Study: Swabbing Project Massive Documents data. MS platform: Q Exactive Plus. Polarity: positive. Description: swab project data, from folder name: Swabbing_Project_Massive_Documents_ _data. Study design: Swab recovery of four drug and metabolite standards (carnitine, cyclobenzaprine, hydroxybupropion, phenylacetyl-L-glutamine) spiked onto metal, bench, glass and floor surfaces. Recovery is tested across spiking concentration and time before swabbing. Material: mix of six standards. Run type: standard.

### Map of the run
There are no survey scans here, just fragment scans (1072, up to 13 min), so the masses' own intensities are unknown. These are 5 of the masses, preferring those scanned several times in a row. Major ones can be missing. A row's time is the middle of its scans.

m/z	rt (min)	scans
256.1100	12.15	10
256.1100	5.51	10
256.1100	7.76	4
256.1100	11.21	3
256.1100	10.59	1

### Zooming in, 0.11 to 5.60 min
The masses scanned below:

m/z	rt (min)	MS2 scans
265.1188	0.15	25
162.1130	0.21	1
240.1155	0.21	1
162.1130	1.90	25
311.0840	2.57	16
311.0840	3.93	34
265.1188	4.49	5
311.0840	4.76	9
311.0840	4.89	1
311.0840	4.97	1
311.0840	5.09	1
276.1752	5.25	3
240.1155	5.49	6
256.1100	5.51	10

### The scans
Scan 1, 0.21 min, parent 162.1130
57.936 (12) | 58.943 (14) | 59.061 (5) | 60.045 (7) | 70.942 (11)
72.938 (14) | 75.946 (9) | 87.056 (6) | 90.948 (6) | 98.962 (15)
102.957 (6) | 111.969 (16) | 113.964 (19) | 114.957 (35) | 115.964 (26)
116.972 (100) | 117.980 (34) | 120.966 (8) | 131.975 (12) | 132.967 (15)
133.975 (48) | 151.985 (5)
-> Tentative composition C7H16NO3+. This scan alone may not settle the call. Some main peaks are unassigned, so the spectrum may be mixed.

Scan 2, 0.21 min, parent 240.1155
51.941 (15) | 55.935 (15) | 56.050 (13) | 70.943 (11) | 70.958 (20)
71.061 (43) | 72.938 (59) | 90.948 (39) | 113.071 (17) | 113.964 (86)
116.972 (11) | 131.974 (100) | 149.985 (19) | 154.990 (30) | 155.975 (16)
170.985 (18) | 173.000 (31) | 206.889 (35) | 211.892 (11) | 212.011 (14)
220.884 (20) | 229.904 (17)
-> Reads as iron adduct ion (FeC10H22N3+). Estimated probability 0.87.

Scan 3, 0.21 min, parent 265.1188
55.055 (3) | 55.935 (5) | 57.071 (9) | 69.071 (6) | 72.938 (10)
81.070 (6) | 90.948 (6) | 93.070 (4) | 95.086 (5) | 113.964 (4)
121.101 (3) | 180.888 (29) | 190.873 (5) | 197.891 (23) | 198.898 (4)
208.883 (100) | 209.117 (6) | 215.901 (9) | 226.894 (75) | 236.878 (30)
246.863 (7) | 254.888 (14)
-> Likely inorganic or metal-containing ion. Estimated probability 0.80.

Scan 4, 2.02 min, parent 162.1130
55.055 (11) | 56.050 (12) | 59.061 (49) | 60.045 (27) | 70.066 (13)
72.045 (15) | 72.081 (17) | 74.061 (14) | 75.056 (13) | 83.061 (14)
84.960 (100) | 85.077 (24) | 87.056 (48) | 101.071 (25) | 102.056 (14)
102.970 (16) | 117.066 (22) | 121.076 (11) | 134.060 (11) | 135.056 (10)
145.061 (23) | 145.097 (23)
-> Composition C7H16NO3+; not identified further. Some main peaks are unassigned, so the spectrum may be mixed.

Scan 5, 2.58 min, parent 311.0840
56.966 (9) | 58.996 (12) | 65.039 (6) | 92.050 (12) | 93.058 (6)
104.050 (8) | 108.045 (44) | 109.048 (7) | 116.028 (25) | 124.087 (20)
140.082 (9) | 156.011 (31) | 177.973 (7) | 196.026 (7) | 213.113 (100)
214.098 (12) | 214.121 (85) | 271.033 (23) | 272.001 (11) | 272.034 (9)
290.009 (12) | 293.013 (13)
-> Tentative composition C12H15N4O4S+. This scan alone may not settle the call. Estimated probability 0.65.
Peaks: m/z 58.996 C2H3S+ | m/z 65.039 C5H5+ | m/z 92.050 C6H6N+ | m/z 104.050 C7H6N+ | m/z 108.045 C6H6NO+ | m/z 116.028 C3H6N3S+ | m/z 124.087 C6H10N3+ | m/z 140.082 C6H10N3O+ | m/z 156.011 C6H6NO2S+ | m/z 213.113 C12H13N4+ (H2O4S lost) | m/z 214.098 C12H12N3O+ (H3NO3S lost) | m/z 214.121 C12H14N4+•

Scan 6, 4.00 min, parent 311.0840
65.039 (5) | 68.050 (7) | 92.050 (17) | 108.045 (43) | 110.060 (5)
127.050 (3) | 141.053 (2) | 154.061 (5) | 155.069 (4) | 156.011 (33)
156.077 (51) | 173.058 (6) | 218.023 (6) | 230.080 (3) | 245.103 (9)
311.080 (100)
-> Likely Sulfadimethoxine, COc1cc(NS(=O)(=O)c2ccc(N)cc2)nc(OC)n1 (C12H14N4O4S, [M+H]+). Estimated probability 0.78. Class: Benzene and substituted derivatives.
Peaks: m/z 65.039 C5H5+ | m/z 68.050 C4H6N+ | m/z 92.050 C6H6N+ (*c1ccc(N)cc1) | m/z 108.045 C6H6NO+ | m/z 110.060 C6H8NO+ | m/z 127.050 C5H7N2O2+ | m/z 154.061 C6H8N3O2+ (*Nc1cc(OC)nc(OC)n1) | m/z 156.011 C6H6NO2S+ (*S(=O)(=O)c1ccc(N)cc1) | m/z 156.077 C6H10N3O2+ (*Nc1cc(OC)nc(OC)n1) | m/z 173.058 C9H7N3O+• | m/z 218.023 C6H8N3O4S+ (*S(=O)(=O)Nc1cc(OC)nc(OC)n1) | m/z 245.103 C12H13N4O2+ (H2O2S lost) | m/z 311.080 C12H15N4O4S+ precursor
Possible structures for C12H14N4O4S [M+H]+ (probability): Sulfadimethoxine, COc1cc(NS(=O)(=O)c2ccc(N)cc2)nc(OC)n1 (0.78) | sulphamoprine, COc1cc(OC)nc(NS(=O)(=O)c2ccc(N)cc2)n1 (0.09) | Sulfadoxine, COc1ncnc(NS(=O)(=O)c2ccc(N)cc2)c1OC (0.05) | something else (0.08)

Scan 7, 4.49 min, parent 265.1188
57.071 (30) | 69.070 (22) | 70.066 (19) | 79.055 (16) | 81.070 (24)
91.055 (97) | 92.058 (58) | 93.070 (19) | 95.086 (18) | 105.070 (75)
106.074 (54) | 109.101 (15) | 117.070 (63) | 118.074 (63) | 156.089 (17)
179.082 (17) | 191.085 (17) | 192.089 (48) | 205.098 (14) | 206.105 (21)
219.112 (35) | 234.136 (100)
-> Tentative composition C13H17N2O4+. Estimated probability 0.51.
Peaks: m/z 57.071 C4H9+ | m/z 69.070 C5H9+ | m/z 70.066 C4H8N+ | m/z 79.055 C6H7+ | m/z 81.070 C6H9+ | m/z 91.055 C7H7+ | m/z 93.070 C7H9+ | m/z 95.086 C7H11+ | m/z 105.070 C8H9+ | m/z 109.101 C8H13+ | m/z 117.070 C9H9+ | m/z 179.082 C9H11N2O2+ (C4H6O2 lost) | m/z 192.089 C10H12N2O2+• | m/z 205.098 C11H13N2O2+ (C2H4O2 lost) | m/z 206.105 C11H14N2O2+• | m/z 219.112 C12H15N2O2+ (CH2O2 lost)

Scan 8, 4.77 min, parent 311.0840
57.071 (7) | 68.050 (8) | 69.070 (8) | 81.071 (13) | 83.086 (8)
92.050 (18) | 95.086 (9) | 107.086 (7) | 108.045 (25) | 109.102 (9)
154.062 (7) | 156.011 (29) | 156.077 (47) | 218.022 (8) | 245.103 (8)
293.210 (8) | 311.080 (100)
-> [M+H]+ of C12H14N4O4S; probably Sulfadimethoxine, COc1cc(NS(=O)(=O)c2ccc(N)cc2)nc(OC)n1 or a near isomer. Estimated probability 0.74.
Peaks: m/z 57.071 C4H9+ | m/z 68.050 C4H6N+ | m/z 69.070 C5H9+ | m/z 81.071 C6H9+ | m/z 83.086 C6H11+ | m/z 92.050 C6H6N+ | m/z 95.086 C7H11+ | m/z 107.086 C8H11+ | m/z 108.045 C6H6NO+ | m/z 109.102 C8H13+ | m/z 154.062 C6H8N3O2+ | m/z 156.011 C6H6NO2S+ | m/z 156.077 C6H10N3O2+ | m/z 218.022 C6H8N3O4S+ (C6H7N lost) | m/z 245.103 C12H13N4O2+ (H2O2S lost) | m/z 311.080 C12H15N4O4S+ precursor
Possible structures for C12H14N4O4S [M+H]+ (probability): Sulfadimethoxine, COc1cc(NS(=O)(=O)c2ccc(N)cc2)nc(OC)n1 (0.35) | Sulfadoxine, COc1ncnc(NS(=O)(=O)c2ccc(N)cc2)c1OC (0.11) | sulphamoprine, COc1cc(OC)nc(NS(=O)(=O)c2ccc(N)cc2)n1 (0.04) | something else (0.50)

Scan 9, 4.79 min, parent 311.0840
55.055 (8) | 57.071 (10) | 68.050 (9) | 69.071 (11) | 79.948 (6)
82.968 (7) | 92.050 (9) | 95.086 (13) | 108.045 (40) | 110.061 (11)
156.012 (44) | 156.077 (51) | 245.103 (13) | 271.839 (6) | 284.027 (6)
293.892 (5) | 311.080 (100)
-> Likely Sulfadimethoxine, COc1cc(NS(=O)(=O)c2ccc(N)cc2)nc(OC)n1 (C12H14N4O4S, [M+H]+). Estimated probability 0.74.
Peaks: m/z 55.055 C4H7+ | m/z 57.071 C4H9+ | m/z 68.050 C4H6N+ | m/z 69.071 C5H9+ | m/z 92.050 C6H6N+ (*c1ccc(N)cc1) | m/z 95.086 C7H11+ | m/z 108.045 C6H6NO+ | m/z 110.061 C6H8NO+ | m/z 156.012 C6H6NO2S+ (*S(=O)(=O)c1ccc(N)cc1) | m/z 156.077 C6H10N3O2+ (*Nc1cc(OC)nc(OC)n1) | m/z 245.103 C12H13N4O2+ (H2O2S lost) | m/z 311.080 C12H15N4O4S+ precursor
Possible structures for C12H14N4O4S [M+H]+ (probability): Sulfadimethoxine, COc1cc(NS(=O)(=O)c2ccc(N)cc2)nc(OC)n1 (0.74) | sulphamoprine, COc1cc(OC)nc(NS(=O)(=O)c2ccc(N)cc2)n1 (0.09) | Sulfadoxine, COc1ncnc(NS(=O)(=O)c2ccc(N)cc2)c1OC (0.05) | something else (0.12)

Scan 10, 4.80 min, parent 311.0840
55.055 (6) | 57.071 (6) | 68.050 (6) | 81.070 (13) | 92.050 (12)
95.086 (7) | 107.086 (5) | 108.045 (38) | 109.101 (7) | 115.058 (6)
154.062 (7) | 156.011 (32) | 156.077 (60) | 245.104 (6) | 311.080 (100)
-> [M+H]+ of C12H14N4O4S; probably Sulfadimethoxine, COc1cc(NS(=O)(=O)c2ccc(N)cc2)nc(OC)n1 or a near isomer. Estimated probability 0.74.
Peaks: m/z 55.055 C4H7+ | m/z 57.071 C4H9+ | m/z 68.050 C4H6N+ | m/z 81.070 C6H9+ | m/z 92.050 C6H6N+ | m/z 95.086 C7H11+ | m/z 107.086 C8H11+ | m/z 108.045 C6H6NO+ | m/z 109.101 C8H13+ | m/z 115.058 C6H11S+ | m/z 154.062 C6H8N3O2+ | m/z 156.011 C6H6NO2S+ | m/z 156.077 C6H10N3O2+ | m/z 245.104 C12H13N4O2+ (H2O2S lost) | m/z 311.080 C12H15N4O4S+ precursor
Possible structures for C12H14N4O4S [M+H]+ (probability): Sulfadimethoxine, COc1cc(NS(=O)(=O)c2ccc(N)cc2)nc(OC)n1 (0.36) | Sulfadoxine, COc1ncnc(NS(=O)(=O)c2ccc(N)cc2)c1OC (0.11) | sulphamoprine, COc1cc(OC)nc(NS(=O)(=O)c2ccc(N)cc2)n1 (0.04) | something else (0.49)

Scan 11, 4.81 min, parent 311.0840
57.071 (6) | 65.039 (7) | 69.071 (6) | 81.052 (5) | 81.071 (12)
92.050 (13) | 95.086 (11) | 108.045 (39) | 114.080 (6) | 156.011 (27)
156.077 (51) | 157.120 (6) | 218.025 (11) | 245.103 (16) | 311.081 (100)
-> Likely Sulfadimethoxine, COc1cc(NS(=O)(=O)c2ccc(N)cc2)nc(OC)n1 (C12H14N4O4S, [M+H]+). Estimated probability 0.75. Class: Benzene and substituted derivatives.
Peaks: m/z 57.071 C4H9+ | m/z 65.039 C5H5+ | m/z 69.071 C5H9+ | m/z 81.071 C6H9+ | m/z 92.050 C6H6N+ (*c1ccc(N)cc1) | m/z 95.086 C7H11+ | m/z 108.045 C6H6NO+ | m/z 156.011 C6H6NO2S+ (*S(=O)(=O)c1ccc(N)cc1) | m/z 156.077 C6H10N3O2+ (*Nc1cc(OC)nc(OC)n1) | m/z 218.025 C6H8N3O4S+ (*S(=O)(=O)Nc1cc(OC)nc(OC)n1) | m/z 245.103 C12H13N4O2+ (H2O2S lost) | m/z 311.081 C12H15N4O4S+ precursor
Possible structures for C12H14N4O4S [M+H]+ (probability): Sulfadimethoxine, COc1cc(NS(=O)(=O)c2ccc(N)cc2)nc(OC)n1 (0.75) | sulphamoprine, COc1cc(OC)nc(NS(=O)(=O)c2ccc(N)cc2)n1 (0.09) | Sulfadoxine, COc1ncnc(NS(=O)(=O)c2ccc(N)cc2)c1OC (0.05) | something else (0.11)

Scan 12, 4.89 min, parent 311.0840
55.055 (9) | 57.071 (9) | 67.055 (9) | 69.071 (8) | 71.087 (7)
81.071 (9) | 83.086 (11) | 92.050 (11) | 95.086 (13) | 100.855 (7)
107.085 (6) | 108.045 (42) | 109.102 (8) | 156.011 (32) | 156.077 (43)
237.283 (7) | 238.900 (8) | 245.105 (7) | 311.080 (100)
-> [M+H]+ of C12H14N4O4S; a weak lead is Sulfadimethoxine, COc1cc(NS(=O)(=O)c2ccc(N)cc2)nc(OC)n1 or something close to it. Estimated probability 0.66.
Peaks: m/z 55.055 C4H7+ | m/z 57.071 C4H9+ | m/z 67.055 C5H7+ | m/z 69.071 C5H9+ | m/z 71.087 C5H11+ | m/z 81.071 C6H9+ | m/z 83.086 C6H11+ | m/z 92.050 C6H6N+ | m/z 95.086 C7H11+ | m/z 107.085 C8H11+ | m/z 108.045 C6H6NO+ | m/z 109.102 C8H13+ | m/z 156.011 C6H6NO2S+ | m/z 156.077 C6H10N3O2+ | m/z 245.105 C12H13N4O2+ (H2O2S lost) | m/z 311.080 C12H15N4O4S+ precursor
Possible structures for C12H14N4O4S [M+H]+ (probability): Sulfadimethoxine, COc1cc(NS(=O)(=O)c2ccc(N)cc2)nc(OC)n1 (0.19) | Sulfadoxine, COc1ncnc(NS(=O)(=O)c2ccc(N)cc2)c1OC (0.06) | something else (0.75)

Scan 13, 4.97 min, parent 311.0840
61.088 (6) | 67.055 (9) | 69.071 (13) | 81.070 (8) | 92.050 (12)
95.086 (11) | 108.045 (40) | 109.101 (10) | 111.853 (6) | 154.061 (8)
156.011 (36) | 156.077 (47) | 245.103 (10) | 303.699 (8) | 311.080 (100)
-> [M+H]+ of C12H14N4O4S; a weak lead is Sulfadimethoxine, COc1cc(NS(=O)(=O)c2ccc(N)cc2)nc(OC)n1 or something close to it. Estimated probability 0.64.
Peaks: m/z 67.055 C5H7+ | m/z 69.071 C5H9+ | m/z 81.070 C6H9+ | m/z 92.050 C6H6N+ | m/z 95.086 C7H11+ | m/z 108.045 C6H6NO+ | m/z 109.101 C8H13+ | m/z 154.061 C6H8N3O2+ | m/z 156.011 C6H6NO2S+ | m/z 156.077 C6H10N3O2+ | m/z 245.103 C12H13N4O2+ (H2O2S lost) | m/z 311.080 C12H15N4O4S+ precursor
Possible structures for C12H14N4O4S [M+H]+ (probability): Sulfadimethoxine, COc1cc(NS(=O)(=O)c2ccc(N)cc2)nc(OC)n1 (0.18) | Sulfadoxine, COc1ncnc(NS(=O)(=O)c2ccc(N)cc2)c1OC (0.06) | something else (0.76)

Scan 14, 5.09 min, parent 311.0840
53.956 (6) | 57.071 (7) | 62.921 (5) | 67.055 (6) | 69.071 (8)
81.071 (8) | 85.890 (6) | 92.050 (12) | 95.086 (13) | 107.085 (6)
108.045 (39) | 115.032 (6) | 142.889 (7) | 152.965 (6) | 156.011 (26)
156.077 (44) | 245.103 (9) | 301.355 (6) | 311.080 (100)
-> [M+H]+ of C12H14N4O4S; a weak lead is Sulfadimethoxine, COc1cc(NS(=O)(=O)c2ccc(N)cc2)nc(OC)n1 or something close to it. Estimated probability 0.64.
Peaks: m/z 57.071 C4H9+ | m/z 67.055 C5H7+ | m/z 69.071 C5H9+ | m/z 81.071 C6H9+ | m/z 92.050 C6H6N+ | m/z 95.086 C7H11+ | m/z 107.085 C8H11+ | m/z 108.045 C6H6NO+ | m/z 115.032 C4H7N2S+ | m/z 156.011 C6H6NO2S+ | m/z 156.077 C6H10N3O2+ | m/z 245.103 C12H13N4O2+ (H2O2S lost) | m/z 311.080 C12H15N4O4S+ precursor
Possible structures for C12H14N4O4S [M+H]+ (probability): Sulfadimethoxine, COc1cc(NS(=O)(=O)c2ccc(N)cc2)nc(OC)n1 (0.18) | Sulfadoxine, COc1ncnc(NS(=O)(=O)c2ccc(N)cc2)c1OC (0.06) | something else (0.76)

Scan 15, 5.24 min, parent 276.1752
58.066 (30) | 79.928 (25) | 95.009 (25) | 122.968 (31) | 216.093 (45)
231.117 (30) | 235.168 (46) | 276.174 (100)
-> Composition C20H22N+; not identified further.

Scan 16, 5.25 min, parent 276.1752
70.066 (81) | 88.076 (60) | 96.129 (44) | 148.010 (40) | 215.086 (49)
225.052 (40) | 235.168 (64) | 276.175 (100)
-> Composition C20H22N+; not identified further. This scan alone may not settle the call.

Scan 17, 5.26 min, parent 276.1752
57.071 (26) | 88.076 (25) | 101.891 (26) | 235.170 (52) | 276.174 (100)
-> Composition C20H22N+; not identified further. This scan alone may not settle the call.

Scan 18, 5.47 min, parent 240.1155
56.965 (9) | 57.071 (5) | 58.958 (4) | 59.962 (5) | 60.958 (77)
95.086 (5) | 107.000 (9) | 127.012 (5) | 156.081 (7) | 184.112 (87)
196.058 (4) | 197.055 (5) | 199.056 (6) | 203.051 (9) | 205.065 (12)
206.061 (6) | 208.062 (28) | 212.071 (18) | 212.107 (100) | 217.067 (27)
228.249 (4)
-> Tentative composition C13H19ClNO+. This scan alone may not settle the call. Some main peaks are unassigned, so the spectrum may be mixed.

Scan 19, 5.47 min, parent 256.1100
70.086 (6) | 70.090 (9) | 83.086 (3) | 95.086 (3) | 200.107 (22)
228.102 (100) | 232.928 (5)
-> Tentative formulas, best first: C14H14N3O2+ 0.17. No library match.

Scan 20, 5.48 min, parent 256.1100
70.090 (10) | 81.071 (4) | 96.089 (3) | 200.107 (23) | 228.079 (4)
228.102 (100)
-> Tentative formulas, best first: C14H14N3O2+ 0.31. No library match.

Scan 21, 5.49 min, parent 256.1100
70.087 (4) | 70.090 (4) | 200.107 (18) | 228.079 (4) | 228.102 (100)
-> Tentative formulas, best first: C14H14N3O2+ 0.13. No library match.

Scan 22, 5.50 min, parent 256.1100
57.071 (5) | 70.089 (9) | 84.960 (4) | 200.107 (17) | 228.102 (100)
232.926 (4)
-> Low-mass fragments fit 57.071 C4H9+. Tentative formulas, best first: C14H14N3O2+ 0.27. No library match.

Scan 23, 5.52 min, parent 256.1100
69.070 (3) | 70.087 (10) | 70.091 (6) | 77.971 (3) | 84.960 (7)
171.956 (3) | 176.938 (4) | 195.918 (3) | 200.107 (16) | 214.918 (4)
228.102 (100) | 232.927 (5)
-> Tentative formulas, best first: C14H14N3O2+ 0.29. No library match.

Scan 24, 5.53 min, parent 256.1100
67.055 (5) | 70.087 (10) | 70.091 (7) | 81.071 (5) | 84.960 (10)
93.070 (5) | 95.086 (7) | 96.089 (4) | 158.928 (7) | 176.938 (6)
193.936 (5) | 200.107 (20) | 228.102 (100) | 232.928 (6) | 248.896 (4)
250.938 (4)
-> Low-mass fragments fit 95.086 C7H11+, 81.071 C6H9+. Tentative formulas, best first: C14H14N3O2+ 0.18. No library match.

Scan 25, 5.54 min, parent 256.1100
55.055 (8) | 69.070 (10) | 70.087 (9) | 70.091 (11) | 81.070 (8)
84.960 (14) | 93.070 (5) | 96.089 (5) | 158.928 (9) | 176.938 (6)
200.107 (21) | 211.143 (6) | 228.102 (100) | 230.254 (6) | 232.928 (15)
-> Low-mass fragments fit 93.070 C7H9+, 81.070 C6H9+, 69.070 C5H9+, 55.055 C4H7+. Tentative formulas, best first: C14H14N3O2+ 0.15. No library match.

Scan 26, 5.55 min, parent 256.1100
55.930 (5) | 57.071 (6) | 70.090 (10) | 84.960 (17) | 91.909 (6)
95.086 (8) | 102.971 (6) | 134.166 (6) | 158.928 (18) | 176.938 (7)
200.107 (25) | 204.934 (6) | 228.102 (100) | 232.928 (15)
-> Low-mass fragments fit 95.086 C7H11+, 57.071 C4H9+. Formula: undetermined. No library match.

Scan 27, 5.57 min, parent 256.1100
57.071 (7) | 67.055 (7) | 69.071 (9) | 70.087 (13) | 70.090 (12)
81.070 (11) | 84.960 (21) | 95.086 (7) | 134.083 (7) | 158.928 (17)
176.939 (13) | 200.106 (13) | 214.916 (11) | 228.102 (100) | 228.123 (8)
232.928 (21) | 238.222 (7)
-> Low-mass fragments fit 95.086 C7H11+, 81.070 C6H9+, 69.071 C5H9+, 67.055 C5H7+, 57.071 C4H9+. Tentative formulas, best first: C14H14N3O2+ 0.14. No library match.

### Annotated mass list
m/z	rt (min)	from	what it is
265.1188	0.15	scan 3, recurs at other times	probably an inorganic or metal-containing ion (perhaps background, or a peak's tail)
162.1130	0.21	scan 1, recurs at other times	tentatively C7H16NO3+ (the spectrum may be mixed) (perhaps background, or a peak's tail)
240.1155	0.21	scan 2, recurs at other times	probably an iron adduct ion (perhaps background, or a peak's tail)
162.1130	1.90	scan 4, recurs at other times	probably C7H16NO3+ (the spectrum may be mixed) (perhaps background, or a peak's tail)
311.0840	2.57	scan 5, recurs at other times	tentatively C12H15N4O4S+ (perhaps background, or a peak's tail)
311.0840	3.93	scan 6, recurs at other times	likely Sulfadimethoxine, C12H14N4O4S [M+H]+, often an added standard (perhaps background, or a peak's tail)
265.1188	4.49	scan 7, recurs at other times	tentatively C13H17N2O4+ (perhaps background, or a peak's tail)
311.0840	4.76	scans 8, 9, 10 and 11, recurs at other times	likely Sulfadimethoxine or an isomer, C12H14N4O4S [M+H]+, often an added standard (perhaps background, or a peak's tail)
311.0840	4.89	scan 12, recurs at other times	tentatively Sulfadimethoxine or an isomer, C12H14N4O4S [M+H]+, often an added standard (perhaps background, or a peak's tail)
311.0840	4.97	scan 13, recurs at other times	tentatively Sulfadimethoxine or an isomer, C12H14N4O4S [M+H]+, often an added standard (perhaps background, or a peak's tail)
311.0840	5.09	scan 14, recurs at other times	tentatively Sulfadimethoxine or an isomer, C12H14N4O4S [M+H]+, often an added standard (perhaps background, or a peak's tail)
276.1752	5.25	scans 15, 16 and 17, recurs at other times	probably C20H22N+ (perhaps background, or a peak's tail)
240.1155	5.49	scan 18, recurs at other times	tentatively C13H19ClNO+ (the spectrum may be mixed) (perhaps background, or a peak's tail)
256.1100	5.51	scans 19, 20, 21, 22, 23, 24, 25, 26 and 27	unassigned